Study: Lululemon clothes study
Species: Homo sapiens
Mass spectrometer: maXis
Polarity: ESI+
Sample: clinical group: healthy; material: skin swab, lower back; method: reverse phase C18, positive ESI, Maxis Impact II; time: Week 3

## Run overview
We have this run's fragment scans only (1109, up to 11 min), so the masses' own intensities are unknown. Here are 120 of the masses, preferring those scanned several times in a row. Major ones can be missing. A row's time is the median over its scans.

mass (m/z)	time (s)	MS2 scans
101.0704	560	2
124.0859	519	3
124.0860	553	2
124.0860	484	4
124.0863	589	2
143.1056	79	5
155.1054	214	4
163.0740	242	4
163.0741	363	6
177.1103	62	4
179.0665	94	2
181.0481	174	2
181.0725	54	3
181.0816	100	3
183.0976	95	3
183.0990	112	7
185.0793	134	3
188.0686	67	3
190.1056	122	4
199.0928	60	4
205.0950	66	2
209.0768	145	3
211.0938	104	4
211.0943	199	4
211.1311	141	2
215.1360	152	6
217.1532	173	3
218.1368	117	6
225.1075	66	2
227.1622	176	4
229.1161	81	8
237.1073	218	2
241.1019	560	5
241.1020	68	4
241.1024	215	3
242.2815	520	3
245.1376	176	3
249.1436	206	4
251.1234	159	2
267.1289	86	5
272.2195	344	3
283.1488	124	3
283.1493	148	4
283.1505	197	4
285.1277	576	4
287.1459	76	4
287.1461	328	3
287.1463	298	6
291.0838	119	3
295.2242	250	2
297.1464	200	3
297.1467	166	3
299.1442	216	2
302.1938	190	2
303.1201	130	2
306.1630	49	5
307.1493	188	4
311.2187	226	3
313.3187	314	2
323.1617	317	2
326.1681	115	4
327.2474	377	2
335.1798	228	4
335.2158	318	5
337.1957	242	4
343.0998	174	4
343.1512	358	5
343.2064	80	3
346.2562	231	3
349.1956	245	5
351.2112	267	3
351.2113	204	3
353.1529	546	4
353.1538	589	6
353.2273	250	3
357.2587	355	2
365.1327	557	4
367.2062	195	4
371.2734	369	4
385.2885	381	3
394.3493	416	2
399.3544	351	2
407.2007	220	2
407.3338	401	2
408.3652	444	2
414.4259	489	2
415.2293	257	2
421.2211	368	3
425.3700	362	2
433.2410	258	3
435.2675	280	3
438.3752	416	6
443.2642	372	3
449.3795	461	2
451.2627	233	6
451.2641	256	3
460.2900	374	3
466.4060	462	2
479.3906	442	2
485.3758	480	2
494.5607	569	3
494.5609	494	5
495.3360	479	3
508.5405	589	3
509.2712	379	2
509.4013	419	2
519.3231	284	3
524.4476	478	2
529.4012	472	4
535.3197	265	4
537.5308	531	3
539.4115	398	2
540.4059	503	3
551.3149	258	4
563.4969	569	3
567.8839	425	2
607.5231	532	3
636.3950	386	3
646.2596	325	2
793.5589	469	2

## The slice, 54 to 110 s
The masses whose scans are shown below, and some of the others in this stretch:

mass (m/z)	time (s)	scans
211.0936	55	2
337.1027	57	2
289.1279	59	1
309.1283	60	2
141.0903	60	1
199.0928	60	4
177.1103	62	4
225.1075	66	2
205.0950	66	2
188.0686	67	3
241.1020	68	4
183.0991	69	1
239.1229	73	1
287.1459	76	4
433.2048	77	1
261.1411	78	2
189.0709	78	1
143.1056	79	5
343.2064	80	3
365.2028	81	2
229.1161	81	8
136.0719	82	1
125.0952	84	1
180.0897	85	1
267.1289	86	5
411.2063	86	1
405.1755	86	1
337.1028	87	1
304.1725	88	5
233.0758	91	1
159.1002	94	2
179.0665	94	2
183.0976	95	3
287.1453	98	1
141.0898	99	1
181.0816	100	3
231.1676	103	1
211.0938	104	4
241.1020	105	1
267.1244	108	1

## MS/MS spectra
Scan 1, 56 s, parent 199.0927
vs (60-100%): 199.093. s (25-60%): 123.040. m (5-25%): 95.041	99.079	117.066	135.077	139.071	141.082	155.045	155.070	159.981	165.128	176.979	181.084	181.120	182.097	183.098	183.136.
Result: Best ion formula, uncertain: C8H16NaO4+. Another ion of the same compound would help confirm this.

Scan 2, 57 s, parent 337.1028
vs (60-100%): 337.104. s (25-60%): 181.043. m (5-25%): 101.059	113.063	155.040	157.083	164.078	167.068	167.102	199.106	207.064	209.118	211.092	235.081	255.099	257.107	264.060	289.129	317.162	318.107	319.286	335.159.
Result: Best ion formula, uncertain: C18H18NaO5+. Another ion of the same compound would help confirm this.

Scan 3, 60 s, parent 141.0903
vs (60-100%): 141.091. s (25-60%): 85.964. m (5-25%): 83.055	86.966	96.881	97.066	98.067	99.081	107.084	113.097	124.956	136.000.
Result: Composition C8H13O2+; not identified further. This scan alone may not settle the call.

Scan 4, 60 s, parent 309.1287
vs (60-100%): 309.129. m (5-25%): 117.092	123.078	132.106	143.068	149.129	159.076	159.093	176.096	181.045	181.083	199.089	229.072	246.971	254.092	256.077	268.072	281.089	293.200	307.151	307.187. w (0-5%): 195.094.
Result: Best ion formula, uncertain: C14H22NaO6+. Another ion of the same compound would help confirm this.

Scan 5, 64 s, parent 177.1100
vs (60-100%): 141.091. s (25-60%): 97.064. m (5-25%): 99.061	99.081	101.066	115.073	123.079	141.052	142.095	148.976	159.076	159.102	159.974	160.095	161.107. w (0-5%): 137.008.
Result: C8H17O4+; most likely C8H16O4 as [M+H]+. No structure assigned. This scan alone may not settle the call.
Peaks:
- 97.064 = C6H9O+
- 99.081 = C6H11O+ (C2H6O3 lost)
- 123.079 = C8H11O+ (3 H2O lost)
- 141.091 = C8H13O2+ (2 H2O lost)
- 159.102 = C8H15O3+ (H2O lost)

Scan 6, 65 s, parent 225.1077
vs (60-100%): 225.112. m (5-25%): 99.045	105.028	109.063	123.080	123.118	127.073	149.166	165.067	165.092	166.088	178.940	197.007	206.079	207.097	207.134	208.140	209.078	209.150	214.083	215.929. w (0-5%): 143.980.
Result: Neutral losses: H2O to 207.097. Small ions: 123.118 C9H15+.

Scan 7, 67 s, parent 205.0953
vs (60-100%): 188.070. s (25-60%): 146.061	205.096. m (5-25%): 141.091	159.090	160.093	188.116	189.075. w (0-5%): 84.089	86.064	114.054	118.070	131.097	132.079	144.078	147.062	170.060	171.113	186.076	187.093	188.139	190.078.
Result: Tentatively Tryptophan, NC(Cc1c[nH]c2ccccc12)C(=O)O (C11H12N2O2, [M+H]+). Class: Indoles and derivatives. This scan alone may not settle the call.
Peaks:
- 132.079 = C9H10N+ (C2H3NO2 lost)
- 146.061 = C9H8NO+ (C2H5NO lost)
- 188.070 = C11H10NO2+ (NH3 lost)
- 205.096 = C11H13N2O2+ precursor
Structure candidates for C11H12N2O2 [M+H]+, most likely first:
- Tryptophan, NC(Cc1c[nH]c2ccccc12)C(=O)O (0.60)
- 2-(1H-indol-3-ylmethylamino)acetic acid, O=C(O)CNCc1c[nH]c2ccccc12 (0.16)
- none of these (0.24)

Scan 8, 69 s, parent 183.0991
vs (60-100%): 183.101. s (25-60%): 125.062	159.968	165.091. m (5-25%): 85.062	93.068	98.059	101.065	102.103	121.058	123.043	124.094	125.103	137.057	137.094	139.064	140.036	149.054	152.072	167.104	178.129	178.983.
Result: Best ion formula, uncertain: C10H15O3+. This scan alone may not settle the call. Some main peaks are unassigned, so the spectrum may be mixed.

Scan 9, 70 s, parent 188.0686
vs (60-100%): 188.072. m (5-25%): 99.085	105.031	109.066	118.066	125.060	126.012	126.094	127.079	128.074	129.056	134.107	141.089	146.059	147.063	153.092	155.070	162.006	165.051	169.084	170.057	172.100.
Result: Comes out with scan 7, and together they fit one molecule, C11H12N2O2, as [M+H]+ there and [M+H-NH3]+ here. That would make the ion C11H10NO2+.

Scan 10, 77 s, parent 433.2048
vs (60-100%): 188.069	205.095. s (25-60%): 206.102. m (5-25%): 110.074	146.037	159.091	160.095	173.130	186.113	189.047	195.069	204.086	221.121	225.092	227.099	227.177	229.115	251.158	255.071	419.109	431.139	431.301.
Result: Best ion formula, uncertain: C21H29N4O6+. This scan alone may not settle the call.
Peaks:
- 159.091 = C10H11N2+
- 173.130 = C8H17N2O2+
- 186.113 = C9H16NO3+
- 204.086 = C8H14NO5+
- 206.102 = C8H16NO5+
- 225.092 = C15H13O2+
- 227.099 = C5H15N4O6+
- 227.177 = C12H23N2O2+
- 229.115 = C5H17N4O6+
- 251.158 = C10H23N2O5+ (C11H6N2O lost)
- 255.071 = C9H11N4O5+ (C12H18O lost)

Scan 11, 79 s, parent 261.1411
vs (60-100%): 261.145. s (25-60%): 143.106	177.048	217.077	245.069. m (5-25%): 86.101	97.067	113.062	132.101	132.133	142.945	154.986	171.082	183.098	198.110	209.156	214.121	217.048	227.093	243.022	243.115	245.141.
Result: Best ion formula, uncertain: C11H21N2O5+. This scan alone may not settle the call. Some main peaks are unassigned, so the spectrum may be mixed.

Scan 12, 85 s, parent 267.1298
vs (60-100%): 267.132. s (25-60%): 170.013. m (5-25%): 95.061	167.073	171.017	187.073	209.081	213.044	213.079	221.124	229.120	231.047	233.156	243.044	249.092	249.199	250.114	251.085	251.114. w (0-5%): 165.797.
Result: Neutral losses: CH2O2 to 221.124. Small ions: 95.061 C5H7N2+.

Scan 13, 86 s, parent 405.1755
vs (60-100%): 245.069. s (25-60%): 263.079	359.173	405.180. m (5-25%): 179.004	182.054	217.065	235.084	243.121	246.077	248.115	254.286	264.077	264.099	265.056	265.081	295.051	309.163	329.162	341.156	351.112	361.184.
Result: Ranked ion formulas (unconfirmed): C19H25N4O6+ 0.22. Neutral losses: CO2 to 361.184, CH2O2 to 359.173, C6H10O5 to 243.121.

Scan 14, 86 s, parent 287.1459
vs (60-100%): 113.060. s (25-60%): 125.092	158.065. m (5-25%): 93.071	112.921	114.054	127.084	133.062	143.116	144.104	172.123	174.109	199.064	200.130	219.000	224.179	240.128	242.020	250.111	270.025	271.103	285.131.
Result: Neutral losses: C6H10O5 to 125.092. Small ions: 93.071 C7H9+.

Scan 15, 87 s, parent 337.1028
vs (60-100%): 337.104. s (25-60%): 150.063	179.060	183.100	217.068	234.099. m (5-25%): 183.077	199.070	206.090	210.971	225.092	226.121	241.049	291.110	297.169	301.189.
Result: Composition C18H18NaO5+; not identified further. Another ion of the same compound would help confirm this.

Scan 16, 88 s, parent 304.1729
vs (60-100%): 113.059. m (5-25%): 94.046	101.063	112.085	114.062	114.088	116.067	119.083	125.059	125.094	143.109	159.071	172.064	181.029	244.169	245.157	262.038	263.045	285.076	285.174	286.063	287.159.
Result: Best ion formula, uncertain: C14H26NO6+. This scan alone may not settle the call. Some main peaks are unassigned, so the spectrum may be mixed.

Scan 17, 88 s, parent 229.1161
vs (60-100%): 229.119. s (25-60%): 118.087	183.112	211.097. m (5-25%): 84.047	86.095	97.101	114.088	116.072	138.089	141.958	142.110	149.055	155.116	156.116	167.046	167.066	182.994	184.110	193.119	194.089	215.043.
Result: C10H17N2O4+; most likely C10H16N2O4 as [M+H]+. No structure assigned. This scan alone may not settle the call.
Peaks:
- 86.095 = C5H12N+ (C5H5NO4 lost)
- 97.101 = C7H13+ (C3H4N2O4 lost)
- 116.072 = C5H10NO2+ (C5H7NO2 lost)
- 118.087 = C5H12NO2+ (C5H5NO2 lost)
- 149.055 = C4H9N2O4+ (C6H8 lost)
- 167.046 = C7H7N2O3+
- 183.112 = C9H15N2O2+ (CH2O2 lost)
- 229.119 = C10H17N2O4+ precursor
Structure candidates for C10H16N2O4 [M+H]+, most likely first:
- Pyroglutamylvaline, CC(C)C(NC(=O)C1CCC(=O)N1)C(=O)O (0.25)
- none of these (0.75)

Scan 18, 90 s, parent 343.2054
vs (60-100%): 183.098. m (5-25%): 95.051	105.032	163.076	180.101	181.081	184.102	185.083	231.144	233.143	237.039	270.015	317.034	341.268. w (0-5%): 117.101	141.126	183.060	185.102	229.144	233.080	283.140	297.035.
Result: Best ion formula, uncertain: C16H32NaO6+. This scan alone may not settle the call.
Peaks:
- 95.051 = C6H7O+
- 141.126 = C9H17O+
- 163.076 = C10H11O2+
- 183.098 = C8H16NaO3+ (C8H16O3 lost)

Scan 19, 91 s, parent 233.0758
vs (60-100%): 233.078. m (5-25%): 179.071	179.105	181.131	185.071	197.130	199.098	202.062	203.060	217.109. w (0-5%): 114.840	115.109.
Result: Best ion formula, uncertain: C11H14NaO4+. This scan alone may not settle the call.

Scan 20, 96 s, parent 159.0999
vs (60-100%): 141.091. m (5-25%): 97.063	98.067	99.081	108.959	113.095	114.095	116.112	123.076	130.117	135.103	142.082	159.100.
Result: Best ion formula, uncertain: C8H15O3+.

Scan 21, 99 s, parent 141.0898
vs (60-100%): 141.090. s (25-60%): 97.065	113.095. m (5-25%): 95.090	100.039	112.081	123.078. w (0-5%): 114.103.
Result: C8H13O2+; most likely C8H12O2 as [M+H]+. No structure assigned. This scan alone may not settle the call.
Peaks:
- 97.065 = C6H9O+ (C2H4O lost)
- 113.095 = C7H13O+ (CO lost)
- 141.090 = C8H13O2+ precursor
Structure candidates for C8H12O2 [M+H]+, most likely first:
- Dimedone, CC1(C)CC(=O)CC(=O)C1 (0.09)
- 5-hydroxy-2,3-dimethylcyclohex-2-en-1-one, CC1=C(C)C(=O)CC(O)C1 (0.04)
- 2,3-dimethylcyclohexane-1,4-dione, CC1C(=O)CCC(=O)C1C (0.03)
- none of these (0.84)

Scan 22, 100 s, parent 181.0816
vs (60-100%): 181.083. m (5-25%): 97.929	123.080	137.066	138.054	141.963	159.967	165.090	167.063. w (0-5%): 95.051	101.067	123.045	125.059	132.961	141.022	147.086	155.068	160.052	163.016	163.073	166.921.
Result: Best ion formula, uncertain: C8H14NaO3+. Another ion of the same compound would help confirm this.

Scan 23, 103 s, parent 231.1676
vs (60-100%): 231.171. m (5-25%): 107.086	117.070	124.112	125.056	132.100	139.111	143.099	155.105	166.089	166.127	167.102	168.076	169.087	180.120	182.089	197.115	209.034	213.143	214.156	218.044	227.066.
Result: Best ion formula, uncertain: C11H23N2O3+. This scan alone may not settle the call.

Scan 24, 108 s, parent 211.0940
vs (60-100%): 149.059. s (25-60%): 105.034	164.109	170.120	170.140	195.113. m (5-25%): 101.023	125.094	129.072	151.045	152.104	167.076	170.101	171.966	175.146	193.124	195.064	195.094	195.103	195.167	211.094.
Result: Best ion formula, uncertain: C11H15O4+. This scan alone may not settle the call. Some main peaks are unassigned, so the spectrum may be mixed.

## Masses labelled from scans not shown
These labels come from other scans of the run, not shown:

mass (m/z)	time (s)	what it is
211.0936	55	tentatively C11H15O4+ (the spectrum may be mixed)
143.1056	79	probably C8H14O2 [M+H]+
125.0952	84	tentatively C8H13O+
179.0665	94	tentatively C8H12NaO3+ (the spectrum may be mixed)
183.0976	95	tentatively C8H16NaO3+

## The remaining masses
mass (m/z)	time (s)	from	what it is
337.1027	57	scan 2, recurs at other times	tentatively C18H18NaO5+ (perhaps background, or a peak's tail)
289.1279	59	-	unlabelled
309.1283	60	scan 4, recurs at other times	tentatively C14H22NaO6+ (perhaps background, or a peak's tail)
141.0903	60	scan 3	probably C8H13O2+
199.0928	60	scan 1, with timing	probably [M+Na]+ of the molecule that gives 177.1103 (C8H16O4)
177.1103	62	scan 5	probably C8H16O4 [M+H]+
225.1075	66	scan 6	unlabelled
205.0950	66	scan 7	tentatively Tryptophan, C11H12N2O2 [M+H]+
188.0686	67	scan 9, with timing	probably [M+H-NH3]+ of the molecule that gives 205.0950 (tentatively Tryptophan)
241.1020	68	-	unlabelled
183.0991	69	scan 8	tentatively C10H15O3+ (the spectrum may be mixed)
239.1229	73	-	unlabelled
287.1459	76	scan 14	unlabelled
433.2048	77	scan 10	tentatively C21H29N4O6+
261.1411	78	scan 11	tentatively C11H21N2O5+ (the spectrum may be mixed)
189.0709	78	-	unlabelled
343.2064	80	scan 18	tentatively C16H32NaO6+
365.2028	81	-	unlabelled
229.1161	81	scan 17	probably C10H16N2O4 [M+H]+
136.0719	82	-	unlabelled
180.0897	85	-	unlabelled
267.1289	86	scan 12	unlabelled
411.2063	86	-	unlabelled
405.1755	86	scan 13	unlabelled
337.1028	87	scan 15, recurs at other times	probably C18H18NaO5+ (perhaps background, or a peak's tail)
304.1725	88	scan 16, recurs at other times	tentatively C14H26NO6+ (the spectrum may be mixed) (perhaps background, or a peak's tail)
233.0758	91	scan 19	tentatively C11H14NaO4+
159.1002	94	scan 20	tentatively C8H15O3+
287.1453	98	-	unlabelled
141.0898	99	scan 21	probably C8H12O2 [M+H]+
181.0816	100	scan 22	tentatively C8H14NaO3+
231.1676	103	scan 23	tentatively C11H23N2O3+
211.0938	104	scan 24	tentatively C11H15O4+ (the spectrum may be mixed)
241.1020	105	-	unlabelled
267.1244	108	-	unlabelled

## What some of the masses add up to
- At 62 s, 2 masses probably come from one molecule, C8H16O4: 177.1103 [M+H]+ and 199.0928 [M+Na]+.
- At 66 s, 2 masses probably come from one molecule, tentatively Tryptophan (C11H12N2O2): 205.0950 [M+H]+ and 188.0686 [M+H-NH3]+.